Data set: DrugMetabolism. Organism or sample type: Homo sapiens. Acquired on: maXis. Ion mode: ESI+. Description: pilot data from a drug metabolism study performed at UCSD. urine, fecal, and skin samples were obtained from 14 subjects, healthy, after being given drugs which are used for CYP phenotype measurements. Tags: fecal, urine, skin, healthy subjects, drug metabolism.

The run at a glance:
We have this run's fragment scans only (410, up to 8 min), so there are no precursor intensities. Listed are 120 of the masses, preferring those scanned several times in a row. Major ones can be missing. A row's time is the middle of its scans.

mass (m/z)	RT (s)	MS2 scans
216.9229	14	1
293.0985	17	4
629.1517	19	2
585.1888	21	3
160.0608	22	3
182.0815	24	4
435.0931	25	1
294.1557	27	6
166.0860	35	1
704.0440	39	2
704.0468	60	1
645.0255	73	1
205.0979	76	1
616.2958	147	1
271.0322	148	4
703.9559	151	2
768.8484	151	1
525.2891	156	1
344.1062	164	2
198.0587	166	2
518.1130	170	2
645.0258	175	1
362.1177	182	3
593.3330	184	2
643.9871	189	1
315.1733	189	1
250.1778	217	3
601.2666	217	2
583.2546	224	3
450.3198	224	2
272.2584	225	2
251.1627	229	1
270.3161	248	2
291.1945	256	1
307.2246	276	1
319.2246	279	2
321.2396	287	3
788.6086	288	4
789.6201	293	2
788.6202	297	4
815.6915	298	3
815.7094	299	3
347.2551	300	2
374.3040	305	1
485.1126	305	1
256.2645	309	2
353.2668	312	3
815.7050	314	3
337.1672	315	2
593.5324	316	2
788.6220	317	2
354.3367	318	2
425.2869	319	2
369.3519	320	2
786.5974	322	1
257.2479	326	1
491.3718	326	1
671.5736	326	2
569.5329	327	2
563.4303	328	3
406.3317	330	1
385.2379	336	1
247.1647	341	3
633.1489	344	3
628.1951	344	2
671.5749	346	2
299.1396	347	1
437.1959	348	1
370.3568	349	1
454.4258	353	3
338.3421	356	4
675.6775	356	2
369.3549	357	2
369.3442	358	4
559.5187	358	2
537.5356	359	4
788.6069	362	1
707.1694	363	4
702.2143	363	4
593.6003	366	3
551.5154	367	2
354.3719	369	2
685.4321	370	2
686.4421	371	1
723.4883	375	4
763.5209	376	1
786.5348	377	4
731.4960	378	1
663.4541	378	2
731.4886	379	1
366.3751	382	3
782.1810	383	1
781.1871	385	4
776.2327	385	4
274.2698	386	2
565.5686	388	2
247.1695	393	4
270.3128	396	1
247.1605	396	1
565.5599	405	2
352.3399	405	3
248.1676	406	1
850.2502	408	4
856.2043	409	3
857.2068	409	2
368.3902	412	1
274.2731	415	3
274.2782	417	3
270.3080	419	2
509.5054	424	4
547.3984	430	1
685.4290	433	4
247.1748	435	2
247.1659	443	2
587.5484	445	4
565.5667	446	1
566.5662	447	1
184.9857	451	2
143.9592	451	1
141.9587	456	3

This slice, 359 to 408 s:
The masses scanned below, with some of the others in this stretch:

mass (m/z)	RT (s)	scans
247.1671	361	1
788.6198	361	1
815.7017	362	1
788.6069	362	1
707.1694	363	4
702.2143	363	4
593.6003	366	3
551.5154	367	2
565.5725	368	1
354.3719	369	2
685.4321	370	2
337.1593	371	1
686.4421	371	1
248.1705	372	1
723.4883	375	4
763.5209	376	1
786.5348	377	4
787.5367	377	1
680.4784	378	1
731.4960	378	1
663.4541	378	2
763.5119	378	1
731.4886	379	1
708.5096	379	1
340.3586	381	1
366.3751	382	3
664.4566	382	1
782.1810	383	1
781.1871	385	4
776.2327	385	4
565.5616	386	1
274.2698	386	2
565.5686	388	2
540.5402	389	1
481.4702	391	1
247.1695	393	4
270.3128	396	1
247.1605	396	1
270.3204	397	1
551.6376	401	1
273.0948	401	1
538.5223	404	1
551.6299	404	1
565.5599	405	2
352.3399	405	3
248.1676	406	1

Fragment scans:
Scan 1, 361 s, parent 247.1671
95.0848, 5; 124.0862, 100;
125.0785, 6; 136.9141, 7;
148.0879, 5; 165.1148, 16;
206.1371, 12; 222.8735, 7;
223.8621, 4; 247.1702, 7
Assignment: Ion formula probably C12H19N6+.
Annotated peaks: 95.0848 = C7H11+; 124.0862 = C6H10N3+; 148.0879 = C8H10N3+; 206.1371 = C10H16N5+

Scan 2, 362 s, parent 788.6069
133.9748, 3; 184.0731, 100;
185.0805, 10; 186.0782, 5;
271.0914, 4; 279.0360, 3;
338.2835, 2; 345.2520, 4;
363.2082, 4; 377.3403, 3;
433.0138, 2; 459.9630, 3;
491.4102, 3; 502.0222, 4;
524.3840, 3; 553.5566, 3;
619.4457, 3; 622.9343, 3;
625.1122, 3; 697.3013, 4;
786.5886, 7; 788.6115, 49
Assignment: Likely formula C44H86NO8P ([M+H]+, ion C44H87NO8P+). This scan alone may not settle the call.
Annotated peaks: 185.0805 = C9H13O4+; 271.0914 = C9H20O7P+; 345.2520 = C19H38O3P+; 788.6115 = C44H87NO8P+ (precursor)

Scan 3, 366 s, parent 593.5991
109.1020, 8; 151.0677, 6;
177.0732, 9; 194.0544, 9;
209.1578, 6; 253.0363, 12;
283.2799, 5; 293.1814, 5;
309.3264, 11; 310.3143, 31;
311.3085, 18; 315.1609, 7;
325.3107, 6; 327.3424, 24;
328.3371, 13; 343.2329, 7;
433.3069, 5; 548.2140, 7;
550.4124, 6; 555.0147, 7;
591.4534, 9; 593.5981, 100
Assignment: Ion formula probably C38H77N2O2+.

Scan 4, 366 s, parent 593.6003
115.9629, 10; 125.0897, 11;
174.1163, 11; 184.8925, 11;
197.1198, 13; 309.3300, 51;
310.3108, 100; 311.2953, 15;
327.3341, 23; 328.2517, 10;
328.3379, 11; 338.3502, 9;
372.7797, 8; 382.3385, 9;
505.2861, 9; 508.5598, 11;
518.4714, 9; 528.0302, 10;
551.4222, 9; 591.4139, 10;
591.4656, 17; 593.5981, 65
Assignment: Ion formula probably C38H77N2O2+. This scan alone may not settle the call.
Ranked candidates for C38H76N2O2 [M+H]+: CCCCCCCCCCCCCCCCCC(=O)NCCNC(=O)CCCCCCCCCCCCCCCCC 27%; CC(C)CCCCCCCCCCCCCCC(=O)NCCNC(=O)CCCCCCCCCCCCCCC(C)C 5%; not listed 68%
Annotated peaks: 310.3108 = C20H40NO+; 311.2953 = C20H39O2+; 327.3341 = C20H43N2O+; 593.5981 = C38H77N2O2+ (precursor)

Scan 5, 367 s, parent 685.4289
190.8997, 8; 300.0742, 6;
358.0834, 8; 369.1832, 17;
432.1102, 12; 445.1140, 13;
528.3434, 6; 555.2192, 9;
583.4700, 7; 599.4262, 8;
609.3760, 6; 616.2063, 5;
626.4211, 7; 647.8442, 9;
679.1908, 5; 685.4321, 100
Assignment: Ion formula probably C42H63NaO4P+. This ion alone may not settle the call.

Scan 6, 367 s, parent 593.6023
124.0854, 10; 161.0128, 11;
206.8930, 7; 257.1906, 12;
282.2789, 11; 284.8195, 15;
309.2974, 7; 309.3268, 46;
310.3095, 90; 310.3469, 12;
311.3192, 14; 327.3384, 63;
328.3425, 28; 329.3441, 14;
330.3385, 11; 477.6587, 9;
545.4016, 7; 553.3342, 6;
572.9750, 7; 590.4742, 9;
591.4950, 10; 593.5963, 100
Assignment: Ion formula probably C38H77N2O2+. This scan alone may not settle the call.
Ranked candidates for C38H76N2O2 [M+H]+: CCCCCCCCCCCCCCCCCC(=O)NCCNC(=O)CCCCCCCCCCCCCCCCC 25%; CC(C)CCCCCCCCCCCCCCC(=O)NCCNC(=O)CCCCCCCCCCCCCCC(C)C 3%; not listed 72%
Annotated peaks: 282.2789 = C18H36NO+; 309.3268 = C20H41N2+; 310.3095 = C20H40NO+; 310.3469 = C21H44N+; 327.3384 = C20H43N2O+; 330.3385 = C20H44NO2+; 593.5963 = C38H77N2O2+ (precursor)

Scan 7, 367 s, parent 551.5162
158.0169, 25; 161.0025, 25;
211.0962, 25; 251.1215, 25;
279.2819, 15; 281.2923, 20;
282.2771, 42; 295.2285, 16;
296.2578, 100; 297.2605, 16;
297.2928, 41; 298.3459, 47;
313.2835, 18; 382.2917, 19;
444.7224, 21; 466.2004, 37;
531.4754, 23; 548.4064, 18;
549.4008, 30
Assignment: Tentative formulas, best first: C34H67N2O3+ 0.10. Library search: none.

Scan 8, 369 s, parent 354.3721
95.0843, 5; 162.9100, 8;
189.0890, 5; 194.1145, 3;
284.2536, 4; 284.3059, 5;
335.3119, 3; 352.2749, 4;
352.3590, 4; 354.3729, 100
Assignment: Ion formula probably C23H48NO+. This scan alone may not settle the call.

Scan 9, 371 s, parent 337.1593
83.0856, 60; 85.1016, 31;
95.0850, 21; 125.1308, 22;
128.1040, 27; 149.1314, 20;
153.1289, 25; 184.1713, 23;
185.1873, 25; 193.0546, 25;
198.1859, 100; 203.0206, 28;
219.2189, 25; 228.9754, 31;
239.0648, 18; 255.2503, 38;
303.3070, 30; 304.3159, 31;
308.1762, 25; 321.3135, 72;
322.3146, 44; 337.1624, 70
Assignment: Small ions: 125.1308 C9H17+, 85.1016 C6H13+, 83.0856 C6H11+. Formula: undetermined. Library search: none.

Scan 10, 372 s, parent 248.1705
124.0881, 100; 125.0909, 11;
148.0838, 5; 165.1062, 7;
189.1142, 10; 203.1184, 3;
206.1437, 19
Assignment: Ion formula probably C12H19N6+. The selected precursor is its M+1 isotope peak.

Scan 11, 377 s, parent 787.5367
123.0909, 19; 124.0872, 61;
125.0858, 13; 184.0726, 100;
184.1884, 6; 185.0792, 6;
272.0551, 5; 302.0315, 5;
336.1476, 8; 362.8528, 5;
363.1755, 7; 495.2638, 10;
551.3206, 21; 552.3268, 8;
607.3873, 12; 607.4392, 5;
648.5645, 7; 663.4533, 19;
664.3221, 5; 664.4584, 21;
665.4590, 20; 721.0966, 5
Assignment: Ion formula probably C42H77NO10P+. The selected precursor is its M+1 isotope peak.

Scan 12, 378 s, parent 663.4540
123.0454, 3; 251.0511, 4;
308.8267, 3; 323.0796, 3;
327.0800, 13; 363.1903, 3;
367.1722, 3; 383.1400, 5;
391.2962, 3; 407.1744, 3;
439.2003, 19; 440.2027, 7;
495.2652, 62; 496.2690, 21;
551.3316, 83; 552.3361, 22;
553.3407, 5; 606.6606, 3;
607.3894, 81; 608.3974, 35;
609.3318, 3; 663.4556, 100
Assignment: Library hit: Tris(2,4-di-tert-butylphenyl)phosphate; C42H63O4P; [M+H]+; CC(C)(C)c1ccc(OP(=O)(Oc2ccc(C(C)(C)C)cc2C(C)(C)C)Oc2ccc(C(C)(C)C)cc2C(C)(C)C)c(C(C)(C)C)c1.
Annotated peaks: 383.1400 = C22H24O4P+; 439.2003 = C26H32O4P+; 495.2652 = C30H40O4P+; 551.3316 = C34H48O4P+; 607.3894 = C38H56O4P+; 663.4556 = C42H64O4P+ (precursor)

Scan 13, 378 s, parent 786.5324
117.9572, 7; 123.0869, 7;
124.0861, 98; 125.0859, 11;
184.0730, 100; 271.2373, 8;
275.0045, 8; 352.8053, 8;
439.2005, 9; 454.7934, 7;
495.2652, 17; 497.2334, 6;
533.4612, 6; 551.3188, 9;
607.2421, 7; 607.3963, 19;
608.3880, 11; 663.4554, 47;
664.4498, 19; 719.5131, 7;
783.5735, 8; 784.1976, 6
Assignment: Ion formula probably C42H77NO10P+. This scan alone may not settle the call.
Annotated peaks: 495.2652 = C23H44O9P+; 607.3963 = C31H60O9P+; 608.3880 = C30H59NO9P+; 663.4554 = C35H68O9P+

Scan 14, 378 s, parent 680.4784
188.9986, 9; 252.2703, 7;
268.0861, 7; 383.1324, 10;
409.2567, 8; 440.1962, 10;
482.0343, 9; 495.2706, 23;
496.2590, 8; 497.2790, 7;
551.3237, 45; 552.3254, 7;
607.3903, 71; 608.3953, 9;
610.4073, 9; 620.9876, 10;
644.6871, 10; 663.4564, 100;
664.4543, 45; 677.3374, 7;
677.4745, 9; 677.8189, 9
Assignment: Elutes with scan 12, and together they fit one molecule, C42H63O4P, as [M+H]+ there and [M+NH4]+ here. Tentatively Tris(2,4-di-tert-butylphenyl)phosphate, CC(C)(C)c1ccc(OP(=O)(Oc2ccc(C(C)(C)C)cc2C(C)(C)C)Oc2ccc(C(C)(C)C)cc2C(C)(C)C)c(C(C)(C)C)c1 or a related isomer (C42H63O4P, [M+NH4]+).
Ranked candidates for C42H63O4P [M+NH4]+: Tris(2,4-di-tert-butylphenyl)phosphate, CC(C)(C)c1ccc(OP(=O)(Oc2ccc(C(C)(C)C)cc2C(C)(C)C)Oc2ccc(C(C)(C)C)cc2C(C)(C)C)c(C(C)(C)C)c1 47%; not listed 53%
Annotated peaks: 440.1962 = C25H31NO4P+; 496.2590 = C29H39NO4P+; 497.2790 = C30H42O4P+; 551.3237 = C34H48O4P+; 607.3903 = C38H56O4P+; 663.4564 = C42H64O4P+

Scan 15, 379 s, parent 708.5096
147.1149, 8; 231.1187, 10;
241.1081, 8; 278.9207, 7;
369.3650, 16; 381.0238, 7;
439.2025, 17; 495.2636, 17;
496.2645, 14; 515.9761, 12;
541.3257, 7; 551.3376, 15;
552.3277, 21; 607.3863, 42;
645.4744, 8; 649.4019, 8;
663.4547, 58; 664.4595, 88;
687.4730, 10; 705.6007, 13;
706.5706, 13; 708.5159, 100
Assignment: Ion formula probably C37H75NO9P+. This scan alone may not settle the call.
Annotated peaks: 147.1149 = C11H15+; 439.2025 = C19H36O9P+; 496.2645 = C22H43NO9P+; 551.3376 = C27H52O9P+; 552.3277 = C26H51NO9P+; 663.4547 = C35H68O9P+; 708.5159 = C37H75NO9P+ (precursor)

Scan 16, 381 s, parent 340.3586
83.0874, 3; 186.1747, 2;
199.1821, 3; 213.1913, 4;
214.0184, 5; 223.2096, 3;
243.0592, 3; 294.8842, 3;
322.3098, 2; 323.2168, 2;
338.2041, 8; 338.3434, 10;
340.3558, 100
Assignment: Ion formula probably C22H46NO+. This scan alone may not settle the call.

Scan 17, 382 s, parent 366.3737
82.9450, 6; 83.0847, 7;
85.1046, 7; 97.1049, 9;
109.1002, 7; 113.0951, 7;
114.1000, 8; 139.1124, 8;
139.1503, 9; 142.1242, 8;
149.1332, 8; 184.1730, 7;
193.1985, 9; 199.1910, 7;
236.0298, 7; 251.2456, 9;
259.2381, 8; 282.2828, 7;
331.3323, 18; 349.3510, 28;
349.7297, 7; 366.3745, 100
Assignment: Ion formula probably C24H48NO+.

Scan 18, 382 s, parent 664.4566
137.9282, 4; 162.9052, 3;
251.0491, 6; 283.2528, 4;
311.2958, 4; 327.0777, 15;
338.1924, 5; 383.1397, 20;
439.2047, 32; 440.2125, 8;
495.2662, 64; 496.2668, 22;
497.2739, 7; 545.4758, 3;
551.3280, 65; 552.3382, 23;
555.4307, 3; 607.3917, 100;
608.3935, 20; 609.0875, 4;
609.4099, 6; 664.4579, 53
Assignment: Tentatively Tris(2,4-di-tert-butylphenyl)phosphate, CC(C)(C)c1ccc(OP(=O)(Oc2ccc(C(C)(C)C)cc2C(C)(C)C)Oc2ccc(C(C)(C)C)cc2C(C)(C)C)c(C(C)(C)C)c1 or a related isomer (C42H63O4P, [M+H]+). The selected precursor is its M+1 isotope peak.

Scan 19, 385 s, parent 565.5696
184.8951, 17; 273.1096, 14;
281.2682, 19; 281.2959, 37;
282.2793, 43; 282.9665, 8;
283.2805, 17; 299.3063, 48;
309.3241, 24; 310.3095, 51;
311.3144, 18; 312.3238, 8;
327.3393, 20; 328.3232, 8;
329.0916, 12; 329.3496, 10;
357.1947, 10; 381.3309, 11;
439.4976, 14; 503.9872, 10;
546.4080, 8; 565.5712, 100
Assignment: Tentative formulas, best first: C36H73N2O2+ 0.14. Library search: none.

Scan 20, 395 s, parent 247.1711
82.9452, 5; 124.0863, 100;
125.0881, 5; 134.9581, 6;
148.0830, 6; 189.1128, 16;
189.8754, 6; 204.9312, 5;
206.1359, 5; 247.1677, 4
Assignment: Ion formula probably C16H23O2+. This scan alone may not settle the call.

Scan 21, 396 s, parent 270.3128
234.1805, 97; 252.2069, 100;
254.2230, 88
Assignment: Ion formula probably C18H40N+. This scan alone may not settle the call.

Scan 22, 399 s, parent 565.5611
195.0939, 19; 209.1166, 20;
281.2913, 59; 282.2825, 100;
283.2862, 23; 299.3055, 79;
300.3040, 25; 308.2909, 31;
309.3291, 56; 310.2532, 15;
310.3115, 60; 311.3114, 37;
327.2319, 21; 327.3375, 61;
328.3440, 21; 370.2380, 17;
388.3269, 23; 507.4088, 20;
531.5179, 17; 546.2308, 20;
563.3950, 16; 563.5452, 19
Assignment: The ion is C36H73N2O2+. This scan alone may not settle the call.

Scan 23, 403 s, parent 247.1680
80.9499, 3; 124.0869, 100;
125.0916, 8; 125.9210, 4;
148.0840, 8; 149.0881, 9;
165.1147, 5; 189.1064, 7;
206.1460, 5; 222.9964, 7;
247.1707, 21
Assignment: Ion formula probably C12H19N6+. This scan alone may not settle the call.
Annotated peaks: 124.0869 = C6H10N3+

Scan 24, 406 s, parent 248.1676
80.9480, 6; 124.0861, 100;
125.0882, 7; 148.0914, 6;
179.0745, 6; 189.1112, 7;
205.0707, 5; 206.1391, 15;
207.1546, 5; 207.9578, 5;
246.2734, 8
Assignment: Ion formula probably C12H19N6+. The selected precursor is its M+1 isotope peak.

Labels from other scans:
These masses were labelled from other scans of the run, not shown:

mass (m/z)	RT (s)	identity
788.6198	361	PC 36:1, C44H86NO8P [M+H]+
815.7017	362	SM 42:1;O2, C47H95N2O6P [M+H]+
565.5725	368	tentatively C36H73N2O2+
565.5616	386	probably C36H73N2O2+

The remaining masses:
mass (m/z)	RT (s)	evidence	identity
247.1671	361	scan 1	tentatively C12H19N6+
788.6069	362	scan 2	probably C44H86NO8P [M+H]+
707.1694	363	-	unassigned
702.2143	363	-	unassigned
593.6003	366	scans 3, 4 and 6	tentatively C38H77N2O2+
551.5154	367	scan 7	unassigned
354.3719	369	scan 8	tentatively C23H48NO+
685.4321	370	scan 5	tentatively C42H63NaO4P+
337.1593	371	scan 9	unassigned
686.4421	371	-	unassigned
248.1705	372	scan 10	perhaps an isotope peak of C12H19N6+
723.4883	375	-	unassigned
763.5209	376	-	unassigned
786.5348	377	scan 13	tentatively C42H77NO10P+
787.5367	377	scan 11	perhaps an isotope peak of C42H77NO10P+
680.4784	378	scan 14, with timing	probably [M+NH4]+ of the molecule that gives 663.4541 (putatively Tris(2,4-di-tert-butylphenyl)phosphate), usually a lab contaminant
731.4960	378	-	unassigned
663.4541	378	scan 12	putatively Tris(2,4-di-tert-butylphenyl)phosphate, C42H63O4P [M+H]+, usually a lab contaminant
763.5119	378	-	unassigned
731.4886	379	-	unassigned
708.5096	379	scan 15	tentatively C37H75NO9P+
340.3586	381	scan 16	tentatively C22H46NO+
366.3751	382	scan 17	tentatively C24H48NO+
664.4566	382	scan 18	perhaps an isotope peak of C42H64O4P+
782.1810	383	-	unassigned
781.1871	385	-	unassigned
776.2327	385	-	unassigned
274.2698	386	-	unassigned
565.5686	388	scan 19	unassigned
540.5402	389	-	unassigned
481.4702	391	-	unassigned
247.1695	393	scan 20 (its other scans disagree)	tentatively C16H23O2+
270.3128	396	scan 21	tentatively C18H40N+
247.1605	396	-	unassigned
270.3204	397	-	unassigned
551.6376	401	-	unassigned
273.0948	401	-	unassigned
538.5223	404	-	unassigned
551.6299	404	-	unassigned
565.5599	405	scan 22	probably C36H73N2O2+
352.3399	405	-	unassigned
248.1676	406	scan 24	perhaps an isotope peak of C12H19N6+

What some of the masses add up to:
- At 378 s, 2 masses probably come from one molecule, putatively Tris(2,4-di-tert-butylphenyl)phosphate (C42H63O4P), usually a lab contaminant: 663.4541 [M+H]+ and 680.4784 [M+NH4]+.